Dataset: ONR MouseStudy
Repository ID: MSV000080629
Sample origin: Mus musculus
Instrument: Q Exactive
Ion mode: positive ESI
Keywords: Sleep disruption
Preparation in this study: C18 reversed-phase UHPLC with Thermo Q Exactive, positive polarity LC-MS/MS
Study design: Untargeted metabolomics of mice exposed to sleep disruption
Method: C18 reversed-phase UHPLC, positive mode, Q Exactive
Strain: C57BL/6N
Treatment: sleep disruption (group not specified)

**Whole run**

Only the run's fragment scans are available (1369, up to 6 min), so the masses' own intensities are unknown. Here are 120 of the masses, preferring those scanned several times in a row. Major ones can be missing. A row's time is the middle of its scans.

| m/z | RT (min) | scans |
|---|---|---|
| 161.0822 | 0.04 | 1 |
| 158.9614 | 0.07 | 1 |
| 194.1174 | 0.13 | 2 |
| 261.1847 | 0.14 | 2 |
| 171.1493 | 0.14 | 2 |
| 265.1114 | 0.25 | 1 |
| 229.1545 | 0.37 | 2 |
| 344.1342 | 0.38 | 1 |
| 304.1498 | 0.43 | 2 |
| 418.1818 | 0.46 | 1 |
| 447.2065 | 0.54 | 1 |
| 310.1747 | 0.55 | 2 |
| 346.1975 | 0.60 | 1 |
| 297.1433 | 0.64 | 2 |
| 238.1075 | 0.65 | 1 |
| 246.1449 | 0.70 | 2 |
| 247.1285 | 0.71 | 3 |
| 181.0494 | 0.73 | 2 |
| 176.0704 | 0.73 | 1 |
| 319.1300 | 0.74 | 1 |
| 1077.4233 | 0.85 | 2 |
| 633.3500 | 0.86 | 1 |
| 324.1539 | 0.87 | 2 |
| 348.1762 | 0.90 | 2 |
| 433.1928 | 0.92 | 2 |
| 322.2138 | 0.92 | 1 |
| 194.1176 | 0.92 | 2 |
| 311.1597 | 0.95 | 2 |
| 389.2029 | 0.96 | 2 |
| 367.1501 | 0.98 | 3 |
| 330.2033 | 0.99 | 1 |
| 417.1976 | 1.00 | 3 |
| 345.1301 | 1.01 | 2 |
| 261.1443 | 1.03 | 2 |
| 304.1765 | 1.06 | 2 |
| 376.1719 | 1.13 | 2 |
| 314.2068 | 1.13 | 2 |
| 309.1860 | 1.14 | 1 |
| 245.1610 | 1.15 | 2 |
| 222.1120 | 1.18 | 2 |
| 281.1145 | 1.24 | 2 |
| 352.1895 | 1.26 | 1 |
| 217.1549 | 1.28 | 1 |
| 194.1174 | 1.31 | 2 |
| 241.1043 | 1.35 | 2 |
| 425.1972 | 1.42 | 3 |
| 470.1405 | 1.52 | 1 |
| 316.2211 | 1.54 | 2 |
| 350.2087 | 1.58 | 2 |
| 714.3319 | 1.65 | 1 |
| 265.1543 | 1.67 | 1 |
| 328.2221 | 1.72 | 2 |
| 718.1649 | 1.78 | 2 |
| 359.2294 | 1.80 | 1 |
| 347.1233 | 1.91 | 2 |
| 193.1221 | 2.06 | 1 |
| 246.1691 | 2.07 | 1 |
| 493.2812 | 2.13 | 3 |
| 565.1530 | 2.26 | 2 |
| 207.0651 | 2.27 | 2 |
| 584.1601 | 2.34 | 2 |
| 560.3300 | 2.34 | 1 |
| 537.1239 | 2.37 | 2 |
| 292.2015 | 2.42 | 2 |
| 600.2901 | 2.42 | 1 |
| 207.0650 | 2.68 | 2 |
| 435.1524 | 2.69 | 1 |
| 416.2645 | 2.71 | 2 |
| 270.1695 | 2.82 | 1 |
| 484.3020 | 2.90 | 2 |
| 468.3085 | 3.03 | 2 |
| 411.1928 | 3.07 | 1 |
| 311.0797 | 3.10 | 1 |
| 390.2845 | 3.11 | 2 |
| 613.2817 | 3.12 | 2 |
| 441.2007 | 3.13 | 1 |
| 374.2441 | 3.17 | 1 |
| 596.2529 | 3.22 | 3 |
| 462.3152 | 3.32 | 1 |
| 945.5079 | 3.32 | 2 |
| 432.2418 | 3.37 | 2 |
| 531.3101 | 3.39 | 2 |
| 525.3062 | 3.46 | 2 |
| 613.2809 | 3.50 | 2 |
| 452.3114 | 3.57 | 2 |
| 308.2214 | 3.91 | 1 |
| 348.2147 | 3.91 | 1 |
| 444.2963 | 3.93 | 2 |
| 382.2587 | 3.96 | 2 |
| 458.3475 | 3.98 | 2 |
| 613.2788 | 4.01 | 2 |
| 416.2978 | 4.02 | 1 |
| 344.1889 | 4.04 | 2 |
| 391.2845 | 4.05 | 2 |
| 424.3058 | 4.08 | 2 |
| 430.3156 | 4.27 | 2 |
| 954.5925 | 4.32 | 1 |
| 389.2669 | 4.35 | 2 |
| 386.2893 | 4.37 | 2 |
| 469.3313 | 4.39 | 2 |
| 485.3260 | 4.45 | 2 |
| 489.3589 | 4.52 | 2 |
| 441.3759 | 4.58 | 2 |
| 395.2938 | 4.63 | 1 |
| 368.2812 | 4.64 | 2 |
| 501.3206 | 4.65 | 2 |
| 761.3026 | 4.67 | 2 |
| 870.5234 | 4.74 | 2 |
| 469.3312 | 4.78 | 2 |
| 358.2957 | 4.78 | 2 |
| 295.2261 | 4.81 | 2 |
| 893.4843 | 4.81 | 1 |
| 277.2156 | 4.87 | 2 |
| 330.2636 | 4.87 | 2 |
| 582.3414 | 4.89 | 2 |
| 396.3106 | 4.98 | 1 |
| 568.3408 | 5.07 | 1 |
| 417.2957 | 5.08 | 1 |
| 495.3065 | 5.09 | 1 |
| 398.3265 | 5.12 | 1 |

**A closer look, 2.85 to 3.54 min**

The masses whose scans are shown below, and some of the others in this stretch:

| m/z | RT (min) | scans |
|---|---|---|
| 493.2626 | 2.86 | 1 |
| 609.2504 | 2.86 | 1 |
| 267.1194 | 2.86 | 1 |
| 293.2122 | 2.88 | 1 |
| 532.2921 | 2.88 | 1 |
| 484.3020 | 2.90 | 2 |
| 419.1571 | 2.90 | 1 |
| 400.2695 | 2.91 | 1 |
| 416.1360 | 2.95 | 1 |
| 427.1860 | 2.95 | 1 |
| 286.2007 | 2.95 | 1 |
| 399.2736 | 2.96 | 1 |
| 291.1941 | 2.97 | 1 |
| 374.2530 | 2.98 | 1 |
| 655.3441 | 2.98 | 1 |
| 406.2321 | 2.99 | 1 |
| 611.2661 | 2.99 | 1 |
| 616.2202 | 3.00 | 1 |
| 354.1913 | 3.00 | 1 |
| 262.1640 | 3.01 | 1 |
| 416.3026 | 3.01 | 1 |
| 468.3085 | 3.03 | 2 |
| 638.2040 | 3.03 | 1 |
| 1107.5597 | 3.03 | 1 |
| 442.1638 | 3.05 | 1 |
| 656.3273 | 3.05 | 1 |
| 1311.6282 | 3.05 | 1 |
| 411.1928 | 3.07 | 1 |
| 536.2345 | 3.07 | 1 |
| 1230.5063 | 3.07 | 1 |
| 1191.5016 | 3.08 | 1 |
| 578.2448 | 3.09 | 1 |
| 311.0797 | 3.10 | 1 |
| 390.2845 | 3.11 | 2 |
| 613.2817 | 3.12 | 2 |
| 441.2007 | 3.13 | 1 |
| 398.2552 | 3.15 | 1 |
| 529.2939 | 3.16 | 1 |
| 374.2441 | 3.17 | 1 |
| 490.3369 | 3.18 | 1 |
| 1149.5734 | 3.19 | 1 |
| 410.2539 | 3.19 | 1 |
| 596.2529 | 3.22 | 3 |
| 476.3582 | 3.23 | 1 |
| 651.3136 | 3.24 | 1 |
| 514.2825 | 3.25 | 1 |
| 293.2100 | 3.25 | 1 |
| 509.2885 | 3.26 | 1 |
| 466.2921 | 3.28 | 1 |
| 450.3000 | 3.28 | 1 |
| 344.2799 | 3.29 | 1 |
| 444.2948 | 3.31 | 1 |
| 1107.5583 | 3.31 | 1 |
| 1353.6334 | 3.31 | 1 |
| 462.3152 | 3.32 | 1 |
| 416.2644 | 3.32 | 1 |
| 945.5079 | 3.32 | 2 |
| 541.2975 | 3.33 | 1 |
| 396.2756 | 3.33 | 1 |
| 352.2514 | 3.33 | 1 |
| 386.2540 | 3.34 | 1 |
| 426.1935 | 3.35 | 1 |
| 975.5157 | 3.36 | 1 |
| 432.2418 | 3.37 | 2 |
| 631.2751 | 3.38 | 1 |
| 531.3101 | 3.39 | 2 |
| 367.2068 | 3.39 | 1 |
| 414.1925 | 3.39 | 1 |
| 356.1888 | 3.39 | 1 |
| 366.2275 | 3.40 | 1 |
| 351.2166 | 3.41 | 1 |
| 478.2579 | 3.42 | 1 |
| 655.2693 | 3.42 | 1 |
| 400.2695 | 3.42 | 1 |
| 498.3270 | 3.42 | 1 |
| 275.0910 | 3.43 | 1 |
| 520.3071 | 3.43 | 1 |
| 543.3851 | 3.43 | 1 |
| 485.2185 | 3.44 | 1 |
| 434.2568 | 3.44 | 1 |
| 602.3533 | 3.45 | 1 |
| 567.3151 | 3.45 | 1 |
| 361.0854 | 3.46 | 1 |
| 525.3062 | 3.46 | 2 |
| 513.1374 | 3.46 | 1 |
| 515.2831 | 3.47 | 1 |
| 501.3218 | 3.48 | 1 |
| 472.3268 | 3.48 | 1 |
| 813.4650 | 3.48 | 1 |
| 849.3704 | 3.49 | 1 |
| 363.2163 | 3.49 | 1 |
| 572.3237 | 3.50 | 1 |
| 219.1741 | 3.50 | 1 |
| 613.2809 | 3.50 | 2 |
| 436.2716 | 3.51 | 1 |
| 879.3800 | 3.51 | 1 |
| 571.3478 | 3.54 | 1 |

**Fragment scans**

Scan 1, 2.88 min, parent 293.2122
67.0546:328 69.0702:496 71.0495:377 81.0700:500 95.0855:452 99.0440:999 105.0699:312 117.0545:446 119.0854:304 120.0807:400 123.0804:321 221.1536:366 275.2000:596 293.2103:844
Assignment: The ion is best explained as C18H29O3+.
Annotated peaks: 67.0546 C5H7+ | 69.0702 C5H9+ | 71.0495 C4H7O+ | 81.0700 C6H9+ | 95.0855 C7H11+ | 99.0440 C5H7O2+ | 105.0699 C8H9+ | 117.0545 C5H9O3+ | 119.0854 C9H11+ | 123.0804 C8H11O+ | 221.1536 C14H21O2+ (C4H8O lost) | 275.2000 C18H27O2+ (H2O lost) | 293.2103 C18H29O3+ precursor

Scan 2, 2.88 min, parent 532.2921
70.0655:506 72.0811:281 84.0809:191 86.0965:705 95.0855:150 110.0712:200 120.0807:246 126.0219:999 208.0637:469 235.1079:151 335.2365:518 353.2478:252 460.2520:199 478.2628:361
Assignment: C26H46NO8S+; most likely C26H45NO8S as [M+H]+. No structure assigned. Likely class: Steroids and steroid derivatives.
Structure candidates for C26H45NO8S [M+H]+, most likely first: CC(CCC(=O)NCCS(=O)(=O)O)C1CCC2(O)C3C(O)CC4CC(O)CC(O)C4(C)C3CCC12C (0.04) | CC(CCC(=O)NCCS(=O)(=O)O)C1CCC2C3C(O)C(O)C4CC(O)CCC4(C)C3CC(O)C12C (in silico) (0.03) | CC(CCC(=O)NCCS(=O)(=O)O)C1C(O)CC2C3C(O)C(O)C4CC(O)CCC4(C)C3CCC21C (in silico) (0.03) | not listed (0.90)
Annotated peaks: 70.0655 C4H8N+ | 72.0811 C4H10N+ | 84.0809 C5H10N+ | 86.0965 C5H12N+ | 95.0855 C7H11+ | 120.0807 C8H10N+ | 126.0219 C2H8NO3S+ | 208.0637 C7H14NO4S+ | 335.2365 C24H31O+ | 353.2478 C24H33O2+ | 460.2520 C26H38NO4S+ | 478.2628 C26H40NO5S+ (3 H2O lost)

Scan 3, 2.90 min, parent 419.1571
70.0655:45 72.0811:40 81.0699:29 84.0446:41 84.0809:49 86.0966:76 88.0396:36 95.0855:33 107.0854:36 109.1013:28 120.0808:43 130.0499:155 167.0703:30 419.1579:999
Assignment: [M+Na]+ of C22H24N2O5; best candidate, uncertain: O=C(C=Cc1ccc(O)cc1)NCCCCNC(=O)C=Cc1ccc(O)c(O)c1. Another ion of the same compound would help confirm this.
Annotated peaks: 70.0655 C4H8N+ | 72.0811 C4H10N+ | 81.0699 C6H9+ | 84.0446 C4H6NO+ | 84.0809 C5H10N+ | 86.0966 C5H12N+ | 88.0396 C3H6NO2+ | 95.0855 C7H11+ | 107.0854 C8H11+ | 109.1013 C8H13+ | 120.0808 C8H10N+ | 130.0499 C5H8NO3+ | 167.0703 C9H11O3+ | 419.1579 C22H24N2NaO5+ precursor

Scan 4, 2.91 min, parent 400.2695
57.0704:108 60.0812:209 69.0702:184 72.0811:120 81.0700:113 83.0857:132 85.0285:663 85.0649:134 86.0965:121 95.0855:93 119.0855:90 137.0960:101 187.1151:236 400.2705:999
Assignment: [M+H]+ of CAR 14:2;O2, C21H37NO6 (rule-based lipid annotation).
Annotated peaks: 57.0704 C4H9+ | 60.0812 C3H10N+ | 69.0702 C5H9+ | 72.0811 C4H10N+ | 81.0700 C6H9+ | 83.0857 C6H11+ | 85.0285 C4H5O2+ | 85.0649 C5H9O+ | 86.0965 C5H12N+ | 95.0855 C7H11+ | 119.0855 C9H11+ | 137.0960 C9H13O+ | 400.2705 C21H38NO6+ precursor

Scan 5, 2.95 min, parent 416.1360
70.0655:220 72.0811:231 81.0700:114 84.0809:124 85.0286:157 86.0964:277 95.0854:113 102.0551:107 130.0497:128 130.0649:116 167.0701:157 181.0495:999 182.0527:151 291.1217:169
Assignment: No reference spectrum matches. Ranked ion formulas (unconfirmed): C21H22NO8+, score 0.12. Small ions: 130.0649 C9H8N+, 130.0497 C5H8NO3+, 102.0551 C4H8NO2+, 95.0854 C7H11+, 86.0964 C5H12N+, 85.0286 C4H5O2+, 84.0809 C5H10N+, 81.0700 C6H9+, 72.0811 C4H10N+, 70.0655 C4H8N+. Possible markers: 86.0964 (leucine or isoleucine immonium), 70.0655 (proline immonium).

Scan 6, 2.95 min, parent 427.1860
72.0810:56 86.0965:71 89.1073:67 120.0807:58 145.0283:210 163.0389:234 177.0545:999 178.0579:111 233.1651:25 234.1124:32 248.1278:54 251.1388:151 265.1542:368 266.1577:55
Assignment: C23H27N2O6+; most likely C23H26N2O6 as [M+H]+. No structure assigned. Likely class: Phenols.
Structure candidates for C23H26N2O6 [M+H]+, most likely first: COc1cc(C=CC(=O)NCCCCNC(=O)C=Cc2ccc(O)c(O)c2)ccc1O (in silico) (0.20) | not listed (0.80)
Annotated peaks: 72.0810 C4H10N+ | 86.0965 C5H12N+ | 89.1073 C4H13N2+ | 120.0807 C8H10N+ | 145.0283 C9H5O2+ | 163.0389 C9H7O3+ | 177.0545 C10H9O3+ | 248.1278 C14H18NO3+ | 251.1388 C13H19N2O3+ | 265.1542 C14H21N2O3+

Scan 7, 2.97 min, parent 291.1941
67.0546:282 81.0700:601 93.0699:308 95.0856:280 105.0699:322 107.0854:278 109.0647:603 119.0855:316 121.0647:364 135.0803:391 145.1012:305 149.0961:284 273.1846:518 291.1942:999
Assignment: The ion is C18H27O3+.
Annotated peaks: 67.0546 C5H7+ | 81.0700 C6H9+ | 93.0699 C7H9+ | 95.0856 C7H11+ | 105.0699 C8H9+ | 107.0854 C8H11+ | 109.0647 C7H9O+ | 119.0855 C9H11+ | 121.0647 C8H9O+ | 135.0803 C9H11O+ | 145.1012 C11H13+ | 149.0961 C10H13O+ | 273.1846 C18H25O2+ (H2O lost) | 291.1942 C18H27O3+ precursor

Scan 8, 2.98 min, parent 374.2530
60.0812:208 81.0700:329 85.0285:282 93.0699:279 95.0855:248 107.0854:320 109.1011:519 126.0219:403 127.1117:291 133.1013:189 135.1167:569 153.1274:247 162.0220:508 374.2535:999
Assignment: acylcarnitine; CAR 12:1;O2; C19H35NO6; [M+H]+.
Annotated peaks: 60.0812 C3H10N+ | 81.0700 C6H9+ | 85.0285 C4H5O2+ | 93.0699 C7H9+ | 95.0855 C7H11+ | 107.0854 C8H11+ | 109.1011 C8H13+ | 127.1117 C8H15O+ | 133.1013 C10H13+ | 135.1167 C10H15+ | 153.1274 C10H17O+ | 374.2535 C19H36NO6+ precursor

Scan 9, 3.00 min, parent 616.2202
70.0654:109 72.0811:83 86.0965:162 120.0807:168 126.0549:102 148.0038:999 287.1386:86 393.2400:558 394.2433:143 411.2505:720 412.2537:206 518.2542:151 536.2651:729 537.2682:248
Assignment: C26H43NNaO10S2+; most likely C26H43NO10S2 as [M+Na]+. No structure assigned. Likely class: Steroids and steroid derivatives.
Structure candidates for C26H43NO10S2 [M+Na]+, most likely first: CC(CCC(=O)NCCS(=O)(=O)O)C1CCC2C3C(=O)CC4CC(OS(=O)(=O)O)CCC4(C)C3CC(O)C12C (in silico) (0.07) | CC(CCC(=O)NCCS(=O)(=O)O)C1CCC2C3C(OS(=O)(=O)O)CC4CC(=O)CCC4(C)C3CC(O)C12C (in silico) (0.04) | not listed (0.89)
Annotated peaks: 70.0654 C4H8N+ | 72.0811 C4H10N+ | 86.0965 C5H12N+ | 120.0807 C8H10N+ | 126.0549 C6H8NO2+ | 411.2505 C24H36NaO4+ | 518.2542 C26H41NNaO6S+ (H2O4S lost) | 536.2651 C26H43NNaO7S+ (SO3 lost)

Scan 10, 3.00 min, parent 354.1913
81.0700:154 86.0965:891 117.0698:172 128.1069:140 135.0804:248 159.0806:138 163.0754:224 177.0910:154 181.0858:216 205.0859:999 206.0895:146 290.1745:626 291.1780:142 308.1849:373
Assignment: C18H28NO6+; most likely C18H27NO6 as [M+H]+. No structure assigned. Likely class: Carboxylic acids and derivatives.
Structure candidates for C18H27NO6 [M+H]+, most likely first: CCC(C)C(NC(=O)CC1CCC(=O)C1CC=CCC(=O)O)C(=O)O (0.48) | not listed (0.52)
Annotated peaks: 81.0700 C6H9+ | 86.0965 C5H12N+ | 117.0698 C9H9+ | 128.1069 C7H14NO+ | 135.0804 C9H11O+ | 159.0806 C11H11O+ | 163.0754 C10H11O2+ | 177.0910 C11H13O2+ | 181.0858 C10H13O3+ | 205.0859 C12H13O3+ | 290.1745 C17H24NO3+ (CH2O2 + H2O lost) | 308.1849 C17H26NO4+ (CH2O2 lost)

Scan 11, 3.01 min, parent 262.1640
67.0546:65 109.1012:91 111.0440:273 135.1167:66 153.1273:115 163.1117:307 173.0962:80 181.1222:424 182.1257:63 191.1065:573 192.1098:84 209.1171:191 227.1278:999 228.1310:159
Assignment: C12H24NO5+; most likely C12H20O5 as [M+NH4]+. No structure assigned.
Annotated peaks: 67.0546 C5H7+ | 109.1012 C8H13+ | 111.0440 C6H7O2+ | 135.1167 C10H15+ | 153.1273 C10H17O+ | 163.1117 C11H15O+ | 173.0962 C12H13O+ | 181.1222 C11H17O2+ | 191.1065 C12H15O2+ | 209.1171 C12H17O3+ (2 H2O + NH3 lost) | 227.1278 C12H19O4+ (H2O + NH3 lost)

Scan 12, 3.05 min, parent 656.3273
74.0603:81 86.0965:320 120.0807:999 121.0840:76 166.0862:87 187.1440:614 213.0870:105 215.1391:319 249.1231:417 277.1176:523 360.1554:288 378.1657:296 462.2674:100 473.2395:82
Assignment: C33H46N5O9+; most likely C33H45N5O9 as [M+H]+. No structure assigned.
Structure candidates for C33H45N5O9 [M+H]+, most likely first: CCC(C)C(NC(=O)C(NC(=O)C(CCC(=O)O)NC(=O)C(N)Cc1ccccc1)C(C)O)C(=O)NC(Cc1ccccc1)C(=O)O (in silico) (0.07) | CC(C)CC(NC(=O)C(NC(=O)C(CCC(=O)O)NC(=O)C(N)Cc1ccccc1)C(C)O)C(=O)NC(Cc1ccccc1)C(=O)O (in silico) (0.06) | not listed (0.87)
Annotated peaks: 74.0603 C3H8NO+ | 86.0965 C5H12N+ | 120.0807 C8H10N+ | 166.0862 C9H12NO2+ | 187.1440 C9H19N2O2+ | 213.0870 C9H13N2O4+ | 215.1391 C10H19N2O3+ | 249.1231 C13H17N2O3+ | 277.1176 C14H17N2O4+ | 360.1554 C18H22N3O5+ | 378.1657 C18H24N3O6+ | 473.2395 C24H33N4O6+

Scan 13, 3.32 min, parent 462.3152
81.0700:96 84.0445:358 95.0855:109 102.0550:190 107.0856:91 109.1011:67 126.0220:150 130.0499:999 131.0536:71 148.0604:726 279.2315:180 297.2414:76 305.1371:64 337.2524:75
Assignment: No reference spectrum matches. No confident formula. Small ions: 130.0499 C5H8NO3+, 109.1011 C8H13+, 107.0856 C8H11+, 102.0550 C4H8NO2+, 95.0855 C7H11+, 84.0445 C4H6NO+, 81.0700 C6H9+. Possible markers: 84.0445 (glutamate or glutamine fragment).

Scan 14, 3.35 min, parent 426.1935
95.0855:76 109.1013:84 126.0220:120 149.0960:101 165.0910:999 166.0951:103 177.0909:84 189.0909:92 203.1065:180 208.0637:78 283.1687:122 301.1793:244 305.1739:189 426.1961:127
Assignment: C21H32NO6S+; most likely C21H31NO6S as [M+H]+. No structure assigned.
Annotated peaks: 95.0855 C7H11+ | 109.1013 C8H13+ | 126.0220 C2H8NO3S+ | 149.0960 C10H13O+ | 165.0910 C10H13O2+ | 177.0909 C11H13O2+ | 189.0909 C12H13O2+ | 203.1065 C13H15O2+ | 208.0637 C7H14NO4S+ | 283.1687 C19H23O2+ | 301.1793 C19H25O3+ | 305.1739 C18H25O4+ | 426.1961 C21H32NO6S+ precursor

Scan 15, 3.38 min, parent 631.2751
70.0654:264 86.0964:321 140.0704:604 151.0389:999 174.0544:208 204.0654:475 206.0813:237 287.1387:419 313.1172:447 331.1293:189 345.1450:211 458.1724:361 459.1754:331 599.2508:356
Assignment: Tentatively C=CC1=C(C)C(=Cc2[nH]c(C3c4[nH]c(CC5NC(=O)C(C)=C5CCO)c(C)c4C(=O)C3C(=O)OC)c(CCC(=O)O)c2C)NC1=O or a related isomer (C34H38N4O8, [M+H]+).
Structure candidates for C34H38N4O8 [M+H]+, most likely first: C=CC1=C(C)C(=Cc2[nH]c(C3c4[nH]c(CC5NC(=O)C(C)=C5CCO)c(C)c4C(=O)C3C(=O)OC)c(CCC(=O)O)c2C)NC1=O (0.38) | C=CC1=C(C)C(c2[nH]c(C3c4[nH]c(Cc5[nH]c(C=O)c(C)c5CCO)c(C)c4C(=O)C3C(=O)OC)c(CCC(=O)O)c2C)NC1=O (0.03) | not listed (0.59)
Annotated peaks: 70.0654 C4H8N+ | 86.0964 C5H12N+ | 140.0704 C7H10NO2+ | 151.0389 C8H7O3+ | 174.0544 C10H8NO2+ | 204.0654 C11H10NO3+ | 206.0813 C11H12NO3+ | 287.1387 C16H19N2O3+ | 313.1172 C17H17N2O4+ | 331.1293 C17H19N2O5+ | 345.1450 C18H21N2O5+ | 459.1754 C23H27N2O8+ | 599.2508 C33H35N4O7+ (CH4O lost)

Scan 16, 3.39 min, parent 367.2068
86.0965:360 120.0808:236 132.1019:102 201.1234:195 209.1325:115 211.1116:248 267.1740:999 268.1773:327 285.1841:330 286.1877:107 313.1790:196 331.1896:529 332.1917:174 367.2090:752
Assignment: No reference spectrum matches. No confident formula. Small ions: 120.0808 C8H10N+, 86.0965 C5H12N+. Possible markers: 120.0808 (phenylalanine immonium), 86.0965 (leucine or isoleucine immonium).

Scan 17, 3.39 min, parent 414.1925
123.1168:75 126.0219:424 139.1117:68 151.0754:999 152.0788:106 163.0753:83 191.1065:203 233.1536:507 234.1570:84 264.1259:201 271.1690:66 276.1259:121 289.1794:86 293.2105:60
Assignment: C20H32NO6S+; most likely C20H31NO6S as [M+H]+. No structure assigned. A better scan would help confirm this.
Structure candidates for C20H31NO6S [M+H]+, most likely first: Cc1c(O)cc2c(c1C)OC(C)(CCCC(C)C(=O)NCCS(=O)(=O)O)CC2 (in silico) (0.15) | not listed (0.85)
Annotated peaks: 123.1168 C9H15+ | 126.0219 C2H8NO3S+ | 139.1117 C9H15O+ | 151.0754 C9H11O2+ | 163.0753 C10H11O2+ | 191.1065 C12H15O2+ | 233.1536 C15H21O2+ | 264.1259 C11H22NO4S+ | 271.1690 C18H23O2+ | 276.1259 C12H22NO4S+ | 289.1794 C18H25O3+ | 293.2105 C18H29O3+

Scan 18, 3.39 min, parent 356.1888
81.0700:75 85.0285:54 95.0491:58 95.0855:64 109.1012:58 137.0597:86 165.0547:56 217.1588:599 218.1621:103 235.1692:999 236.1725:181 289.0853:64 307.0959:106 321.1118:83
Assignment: Ion formula probably C18H30NO4S+.
Annotated peaks: 81.0700 C6H9+ | 85.0285 C4H5O2+ | 95.0491 C6H7O+ | 95.0855 C7H11+ | 109.1012 C8H13+ | 137.0597 C8H9O2+ | 165.0547 C9H9O3+ | 217.1588 C15H21O+ | 235.1692 C15H23O2+

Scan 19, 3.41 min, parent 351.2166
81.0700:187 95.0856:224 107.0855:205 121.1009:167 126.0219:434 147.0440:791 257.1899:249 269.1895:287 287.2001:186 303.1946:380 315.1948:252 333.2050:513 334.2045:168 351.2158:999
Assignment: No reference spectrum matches. No confident formula. Mass differences fit H2O to 333.2050, 2 H2O to 315.1948, CH2O2 + H2O to 287.2001. Small ions: 121.1009 C9H13+, 107.0855 C8H11+, 95.0856 C7H11+, 81.0700 C6H9+.

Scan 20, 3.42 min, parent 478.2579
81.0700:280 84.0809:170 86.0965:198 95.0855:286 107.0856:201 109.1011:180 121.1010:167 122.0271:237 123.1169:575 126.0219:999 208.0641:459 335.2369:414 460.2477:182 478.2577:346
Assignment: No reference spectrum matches. Ranked ion formulas (unconfirmed): C22H41NO8P+, score 0.29. Mass differences fit H2O to 460.2477. Small ions: 123.1169 C9H15+, 121.1010 C9H13+, 109.1011 C8H13+, 107.0856 C8H11+, 95.0855 C7H11+, 86.0965 C5H12N+, 84.0809 C5H10N+, 81.0700 C6H9+. Possible markers: 86.0965 (leucine or isoleucine immonium), 84.0809 (lysine or pipecolate immonium).

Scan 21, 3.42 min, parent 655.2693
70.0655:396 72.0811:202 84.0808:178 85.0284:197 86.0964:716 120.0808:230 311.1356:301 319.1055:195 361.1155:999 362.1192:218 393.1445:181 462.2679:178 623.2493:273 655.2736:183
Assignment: Ion formula probably C34H40N4NaO8+.
Structure candidates for C34H40N4O8 [M+Na]+, most likely first: C=CC1=C(C)C(Cc2[nH]c(C3c4[nH]c(CC5NC(=O)C(C)=C5CCO)c(C)c4C(=O)C3C(=O)OC)c(CCC(=O)O)c2C)NC1=O (0.44) | not listed (0.56)
Annotated peaks: 70.0655 C4H8N+ | 72.0811 C4H10N+ | 84.0808 C5H10N+ | 85.0284 C4H5O2+ | 86.0964 C5H12N+ | 120.0808 C8H10N+ | 462.2679 C32H34N2O+• | 623.2493 C33H36N4NaO7+ (CH4O lost) | 655.2736 C34H40N4NaO8+ precursor

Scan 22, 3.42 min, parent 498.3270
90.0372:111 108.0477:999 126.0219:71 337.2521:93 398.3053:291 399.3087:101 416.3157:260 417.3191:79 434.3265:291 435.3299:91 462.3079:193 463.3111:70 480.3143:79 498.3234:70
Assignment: C27H48NO5S+; most likely C27H47NO5S as [M+H]+. No structure assigned. A better scan would help confirm this.
Structure candidates for C27H47NO5S [M+H]+, most likely first: CC(CCC(=O)NCCS(C)=O)C1CCC2C3C(O)CC4CC(O)CCC4(C)C3CC(O)C12C (0.14) | CC(CCC(=O)NCCS(C)=O)C1CCC2C3C(O)C(O)C4CC(O)CCC4(C)C3CCC12C (in silico) (0.08) | not listed (0.78)
Annotated peaks: 90.0372 C3H8NS+ | 108.0477 C3H10NOS+ | 126.0219 C2H8NO3S+ | 337.2521 C24H33O+ | 398.3053 C26H40NO2+ | 416.3157 C26H42NO3+ | 434.3265 C26H44NO4+ (CH4OS lost) | 480.3143 C27H46NO4S+ (H2O lost) | 498.3234 C27H48NO5S+ precursor

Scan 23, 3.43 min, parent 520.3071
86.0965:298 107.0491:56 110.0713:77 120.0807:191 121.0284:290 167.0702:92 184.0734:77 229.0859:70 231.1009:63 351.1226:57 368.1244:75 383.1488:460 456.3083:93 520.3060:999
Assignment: Comes out with scan 22, and the two masses fit one molecule, C27H47NO5S, as [M+H]+ there and [M+Na]+ here. The ion is then C27H47NNaO5S+.
Annotated peaks: 86.0965 C5H12N+ | 107.0491 C7H7O+ | 120.0807 C8H10N+ | 121.0284 C7H5O2+ | 167.0702 C9H11O3+ | 351.1226 C16H24NaO5S+ | 456.3083 C26H43NNaO4+ (CH4OS lost) | 520.3060 C27H47NNaO5S+ precursor

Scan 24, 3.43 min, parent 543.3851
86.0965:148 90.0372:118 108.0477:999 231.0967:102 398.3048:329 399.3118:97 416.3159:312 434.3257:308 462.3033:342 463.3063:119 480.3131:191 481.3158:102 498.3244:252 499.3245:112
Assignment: Ion formula probably C29H55N2O5S+.
Annotated peaks: 86.0965 C5H12N+ | 90.0372 C3H8NS+ | 108.0477 C3H10NOS+ | 231.0967 C9H15N2O5+ | 398.3048 C26H40NO2+ | 399.3118 C23H43O5+ | 416.3159 C26H42NO3+ | 434.3257 C26H44NO4+ | 462.3033 C27H44NO3S+ | 480.3131 C27H46NO4S+ | 498.3244 C27H48NO5S+ (C2H7N lost)

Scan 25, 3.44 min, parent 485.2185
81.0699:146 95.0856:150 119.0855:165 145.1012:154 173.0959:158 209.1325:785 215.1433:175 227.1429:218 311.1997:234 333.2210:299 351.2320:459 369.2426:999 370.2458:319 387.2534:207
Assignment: C24H37O8S+; most likely C24H36O8S as [M+H]+. No structure assigned. Likely class: Steroids and steroid derivatives.
Annotated peaks: 81.0699 C6H9+ | 95.0856 C7H11+ | 119.0855 C9H11+ | 145.1012 C11H13+ | 173.0959 C12H13O+ | 209.1325 C16H17+ | 215.1433 C15H19O+ | 227.1429 C16H19O+ | 311.1997 C21H27O2+ | 387.2534 C24H35O4+ (H2O4S lost)

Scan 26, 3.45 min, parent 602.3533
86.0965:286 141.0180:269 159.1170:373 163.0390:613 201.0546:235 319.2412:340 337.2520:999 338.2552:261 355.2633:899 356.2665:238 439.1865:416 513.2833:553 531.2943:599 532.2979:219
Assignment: The ion is C30H52NO11+.
Annotated peaks: 141.0180 C6H5O4+ | 159.1170 C12H15+ | 163.0390 C9H7O3+ | 201.0546 C12H9O3+ | 319.2412 C24H31+ | 513.2833 C30H41O7+ | 531.2943 C30H43O8+

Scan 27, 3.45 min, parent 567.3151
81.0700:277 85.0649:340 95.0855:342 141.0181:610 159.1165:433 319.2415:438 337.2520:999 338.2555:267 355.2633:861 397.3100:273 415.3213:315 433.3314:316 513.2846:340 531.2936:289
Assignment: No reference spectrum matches. No confident formula. Mass differences fit 2 H2O to 531.2936, 3 H2O to 513.2846. Small ions: 159.1165 C12H15+, 95.0855 C7H11+, 81.0700 C6H9+.

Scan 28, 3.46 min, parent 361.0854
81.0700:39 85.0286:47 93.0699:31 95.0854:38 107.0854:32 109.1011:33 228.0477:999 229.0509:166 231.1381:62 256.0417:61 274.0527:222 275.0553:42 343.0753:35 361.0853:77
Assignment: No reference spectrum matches. Ranked ion formulas (unconfirmed): C17H17N2O5S+, score 0.54. The first would be C17H16N2O5S as [M+H]+. If C17H17N2O5S+: assigned ions: 274.0527 C14H12NO3S+, 256.0417 C14H10NO2S+, 228.0477 C13H10NOS+, 85.0286 C4H5O2+.

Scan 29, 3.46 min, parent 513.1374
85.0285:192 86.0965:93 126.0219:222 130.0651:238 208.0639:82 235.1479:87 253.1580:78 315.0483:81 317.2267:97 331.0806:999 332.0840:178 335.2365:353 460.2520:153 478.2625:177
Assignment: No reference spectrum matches. No confident formula. Small ions: 130.0651 C9H8N+, 86.0965 C5H12N+, 85.0285 C4H5O2+. Possible markers: 130.0651 (indole methylene).

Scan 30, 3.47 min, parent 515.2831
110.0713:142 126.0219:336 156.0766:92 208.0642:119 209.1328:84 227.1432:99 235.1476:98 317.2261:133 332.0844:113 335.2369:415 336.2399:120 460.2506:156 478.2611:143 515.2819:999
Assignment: Ion formula probably C26H44NO7S+. The selected precursor is its M+1 isotope peak.

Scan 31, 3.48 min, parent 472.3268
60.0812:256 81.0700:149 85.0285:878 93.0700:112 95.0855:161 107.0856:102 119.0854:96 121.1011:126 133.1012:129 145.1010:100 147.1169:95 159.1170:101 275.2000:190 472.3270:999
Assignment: C25H46NO7+; most likely C25H45NO7 as [M+H]+. No structure assigned. Likely class: Fatty Acyls.
Annotated peaks: 60.0812 C3H10N+ | 81.0700 C6H9+ | 85.0285 C4H5O2+ | 93.0700 C7H9+ | 95.0855 C7H11+ | 107.0856 C8H11+ | 119.0854 C9H11+ | 121.1011 C9H13+ | 133.1012 C10H13+ | 145.1010 C11H13+ | 147.1169 C11H15+ | 159.1170 C12H15+ | 472.3270 C25H46NO7+ precursor

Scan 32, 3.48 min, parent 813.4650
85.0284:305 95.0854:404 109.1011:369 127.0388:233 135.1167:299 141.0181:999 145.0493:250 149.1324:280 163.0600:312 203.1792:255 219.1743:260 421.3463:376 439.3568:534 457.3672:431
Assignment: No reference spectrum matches. No confident formula. Small ions: 149.1324 C11H17+, 135.1167 C10H15+, 109.1011 C8H13+, 95.0854 C7H11+, 85.0284 C4H5O2+.

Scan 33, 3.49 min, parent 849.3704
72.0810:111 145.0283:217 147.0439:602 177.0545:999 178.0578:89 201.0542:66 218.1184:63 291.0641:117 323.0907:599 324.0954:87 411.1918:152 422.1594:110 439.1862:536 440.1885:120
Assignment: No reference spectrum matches. No confident formula. Small ions: 72.0810 C4H10N+.

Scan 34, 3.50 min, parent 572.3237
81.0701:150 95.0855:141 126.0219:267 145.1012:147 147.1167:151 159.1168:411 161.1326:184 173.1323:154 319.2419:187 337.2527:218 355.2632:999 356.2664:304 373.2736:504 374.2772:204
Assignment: Ion formula probably C29H50NO8S+. Likely class: Steroids and steroid derivatives. A better scan would help confirm this.
Annotated peaks: 81.0701 C6H9+ | 95.0855 C7H11+ | 126.0219 C2H8NO3S+ | 145.1012 C11H13+ | 147.1167 C11H15+ | 159.1168 C12H15+ | 161.1326 C12H17+ | 173.1323 C13H17+ | 355.2632 C24H35O2+ | 373.2736 C24H37O3+

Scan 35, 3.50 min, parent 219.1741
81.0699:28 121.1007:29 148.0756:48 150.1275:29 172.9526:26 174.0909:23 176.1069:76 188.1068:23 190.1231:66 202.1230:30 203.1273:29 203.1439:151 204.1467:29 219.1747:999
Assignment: The ion is C15H23O+.

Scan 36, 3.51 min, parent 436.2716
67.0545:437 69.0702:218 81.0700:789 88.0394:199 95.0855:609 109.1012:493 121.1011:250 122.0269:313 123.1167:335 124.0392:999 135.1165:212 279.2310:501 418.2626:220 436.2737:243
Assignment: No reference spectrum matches. Ranked ion formulas (unconfirmed): C23H39N3O3P+, score 0.59; C21H42NO6S+, score 0.23. The first would be C23H38N3O3P as [M+H]+. If C23H39N3O3P+: assigned product ions: 135.1165 C10H15+, 123.1167 C9H15+, 121.1011 C9H13+, 109.1012 C8H13+, 95.0855 C7H11+, 81.0700 C6H9+, 69.0702 C5H9+, 67.0545 C5H7+. Mass differences fit H2O to 418.2626.

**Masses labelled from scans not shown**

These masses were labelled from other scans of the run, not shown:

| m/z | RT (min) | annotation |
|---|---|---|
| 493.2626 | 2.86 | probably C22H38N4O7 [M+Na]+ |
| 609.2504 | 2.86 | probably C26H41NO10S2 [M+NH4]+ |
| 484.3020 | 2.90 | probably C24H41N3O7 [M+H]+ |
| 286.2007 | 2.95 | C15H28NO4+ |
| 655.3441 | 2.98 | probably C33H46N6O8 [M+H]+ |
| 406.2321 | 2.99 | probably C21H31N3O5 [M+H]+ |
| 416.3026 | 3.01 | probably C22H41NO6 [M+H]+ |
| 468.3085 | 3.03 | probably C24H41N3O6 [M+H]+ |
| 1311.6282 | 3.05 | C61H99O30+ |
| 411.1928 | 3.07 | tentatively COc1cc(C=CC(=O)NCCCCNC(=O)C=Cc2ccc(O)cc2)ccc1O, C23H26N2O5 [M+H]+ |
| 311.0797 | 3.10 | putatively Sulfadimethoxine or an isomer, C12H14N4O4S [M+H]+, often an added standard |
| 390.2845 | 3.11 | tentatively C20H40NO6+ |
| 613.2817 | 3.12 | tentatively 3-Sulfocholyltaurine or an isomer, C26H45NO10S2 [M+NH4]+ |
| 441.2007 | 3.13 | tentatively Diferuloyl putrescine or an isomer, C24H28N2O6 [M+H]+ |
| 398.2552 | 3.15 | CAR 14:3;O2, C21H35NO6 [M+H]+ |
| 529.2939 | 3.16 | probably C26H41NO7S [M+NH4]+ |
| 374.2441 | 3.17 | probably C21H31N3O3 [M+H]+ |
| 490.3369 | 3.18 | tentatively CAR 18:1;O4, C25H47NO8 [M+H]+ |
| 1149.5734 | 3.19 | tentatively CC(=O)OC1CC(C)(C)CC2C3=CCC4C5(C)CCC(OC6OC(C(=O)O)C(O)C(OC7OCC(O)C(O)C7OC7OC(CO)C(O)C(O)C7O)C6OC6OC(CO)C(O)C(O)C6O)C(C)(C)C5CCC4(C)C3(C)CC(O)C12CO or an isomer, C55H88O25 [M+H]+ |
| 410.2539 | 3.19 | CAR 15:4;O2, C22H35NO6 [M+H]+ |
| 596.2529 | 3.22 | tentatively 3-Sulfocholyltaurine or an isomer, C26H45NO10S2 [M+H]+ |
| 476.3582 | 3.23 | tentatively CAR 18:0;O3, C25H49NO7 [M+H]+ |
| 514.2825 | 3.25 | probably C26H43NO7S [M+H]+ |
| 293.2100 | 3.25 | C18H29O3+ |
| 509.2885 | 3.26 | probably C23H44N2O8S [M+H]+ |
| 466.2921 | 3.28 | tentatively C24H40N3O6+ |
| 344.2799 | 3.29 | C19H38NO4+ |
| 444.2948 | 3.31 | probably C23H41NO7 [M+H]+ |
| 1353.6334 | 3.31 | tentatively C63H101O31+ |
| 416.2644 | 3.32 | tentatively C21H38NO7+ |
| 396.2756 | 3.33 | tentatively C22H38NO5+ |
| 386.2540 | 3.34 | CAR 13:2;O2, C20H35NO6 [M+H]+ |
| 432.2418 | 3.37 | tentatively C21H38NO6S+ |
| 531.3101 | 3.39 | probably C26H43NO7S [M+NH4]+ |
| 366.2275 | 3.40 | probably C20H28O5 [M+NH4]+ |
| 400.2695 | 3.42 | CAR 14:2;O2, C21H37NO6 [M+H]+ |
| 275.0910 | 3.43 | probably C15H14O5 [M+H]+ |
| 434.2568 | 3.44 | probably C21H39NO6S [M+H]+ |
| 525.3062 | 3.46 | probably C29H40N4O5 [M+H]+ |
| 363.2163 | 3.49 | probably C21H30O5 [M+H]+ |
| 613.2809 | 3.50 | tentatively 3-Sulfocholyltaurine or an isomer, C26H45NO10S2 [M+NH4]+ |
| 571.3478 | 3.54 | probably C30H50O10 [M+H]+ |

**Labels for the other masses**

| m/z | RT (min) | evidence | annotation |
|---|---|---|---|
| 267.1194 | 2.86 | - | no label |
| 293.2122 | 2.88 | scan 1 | C18H29O3+ |
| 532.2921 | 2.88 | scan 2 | probably C26H45NO8S [M+H]+ |
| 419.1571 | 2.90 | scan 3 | tentatively O=C(C=Cc1ccc(O)cc1)NCCCCNC(=O)C=Cc1ccc(O)c(O)c1, C22H24N2O5 [M+Na]+ |
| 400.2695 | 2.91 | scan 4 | CAR 14:2;O2, C21H37NO6 [M+H]+ |
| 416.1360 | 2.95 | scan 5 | no label |
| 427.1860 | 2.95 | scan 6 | probably C23H26N2O6 [M+H]+ |
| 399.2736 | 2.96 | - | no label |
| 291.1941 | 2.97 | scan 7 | C18H27O3+ |
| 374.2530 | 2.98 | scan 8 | CAR 12:1;O2, C19H35NO6 [M+H]+ |
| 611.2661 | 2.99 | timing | probably [M+NH4]+ of the molecule that gives 616.2202 (C26H43NO10S2) |
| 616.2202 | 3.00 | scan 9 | probably C26H43NO10S2 [M+Na]+ |
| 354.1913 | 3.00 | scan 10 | probably C18H27NO6 [M+H]+ |
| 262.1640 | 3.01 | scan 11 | probably C12H20O5 [M+NH4]+ |
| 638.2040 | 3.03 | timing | probably [M+2Na-H]+ of the molecule that gives 616.2202 (C26H43NO10S2) |
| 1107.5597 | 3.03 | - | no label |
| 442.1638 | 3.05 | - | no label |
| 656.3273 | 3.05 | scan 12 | probably C33H45N5O9 [M+H]+ |
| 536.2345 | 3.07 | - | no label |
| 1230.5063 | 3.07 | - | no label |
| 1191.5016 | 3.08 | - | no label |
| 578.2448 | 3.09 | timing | probably [M+H-H2O]+ of the molecule that gives 613.2817 (tentatively 3-Sulfocholyltaurine or an isomer) |
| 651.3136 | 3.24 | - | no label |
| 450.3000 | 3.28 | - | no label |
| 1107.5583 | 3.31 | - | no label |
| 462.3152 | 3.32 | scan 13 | no label |
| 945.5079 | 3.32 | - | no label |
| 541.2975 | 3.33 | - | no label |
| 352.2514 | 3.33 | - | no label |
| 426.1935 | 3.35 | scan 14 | probably C21H31NO6S [M+H]+ |
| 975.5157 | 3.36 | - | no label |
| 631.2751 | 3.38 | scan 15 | tentatively C=CC1=C(C)C(=Cc2[nH]c(C3c4[nH]c(CC5NC(=O)C(C)=C5CCO)c(C)c4C(=O)C3C(=O)OC)c(CCC(=O)O)c2C)NC1=O or an isomer, C34H38N4O8 [M+H]+ |
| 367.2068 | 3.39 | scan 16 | no label |
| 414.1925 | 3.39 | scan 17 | probably C20H31NO6S [M+H]+ |
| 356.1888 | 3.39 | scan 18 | tentatively C18H30NO4S+ |
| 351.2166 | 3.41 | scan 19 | no label |
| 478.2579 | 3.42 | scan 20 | no label |
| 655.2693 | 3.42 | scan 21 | tentatively C34H40N4NaO8+ |
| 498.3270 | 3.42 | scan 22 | probably C27H47NO5S [M+H]+ |
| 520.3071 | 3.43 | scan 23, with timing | probably [M+Na]+ of the molecule that gives 498.3270 (C27H47NO5S) |
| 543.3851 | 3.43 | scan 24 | tentatively C29H55N2O5S+ |
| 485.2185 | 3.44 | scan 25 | probably C24H36O8S [M+H]+ |
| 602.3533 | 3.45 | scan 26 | C30H52NO11+ |
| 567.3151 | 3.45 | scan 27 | no label |
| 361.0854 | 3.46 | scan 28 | no label |
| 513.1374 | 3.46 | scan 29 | no label |
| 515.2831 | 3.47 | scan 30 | perhaps an isotope peak of C26H44NO7S+ |
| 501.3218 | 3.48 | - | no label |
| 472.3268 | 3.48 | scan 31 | probably C25H45NO7 [M+H]+ |
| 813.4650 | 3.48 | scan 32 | no label |
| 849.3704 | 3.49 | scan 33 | no label |
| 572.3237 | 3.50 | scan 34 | tentatively C29H50NO8S+ |
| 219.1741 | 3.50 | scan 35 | probably C15H23O+ |
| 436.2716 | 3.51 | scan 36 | no label |
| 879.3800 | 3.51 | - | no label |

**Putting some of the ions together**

- At 3.00 min, 3 masses probably come from one molecule, C26H43NO10S2: 616.2202 [M+Na]+, 611.2661 [M+NH4]+ and 638.2040 [M+2Na-H]+.
- At 3.12 min, 2 masses probably come from one molecule, tentatively 3-Sulfocholyltaurine or an isomer (C26H45NO10S2): 613.2817 [M+NH4]+ and 578.2448 [M+H-H2O]+.
- At 3.42 min, 2 masses probably come from one molecule, C27H47NO5S: 498.3270 [M+H]+ and 520.3071 [M+Na]+.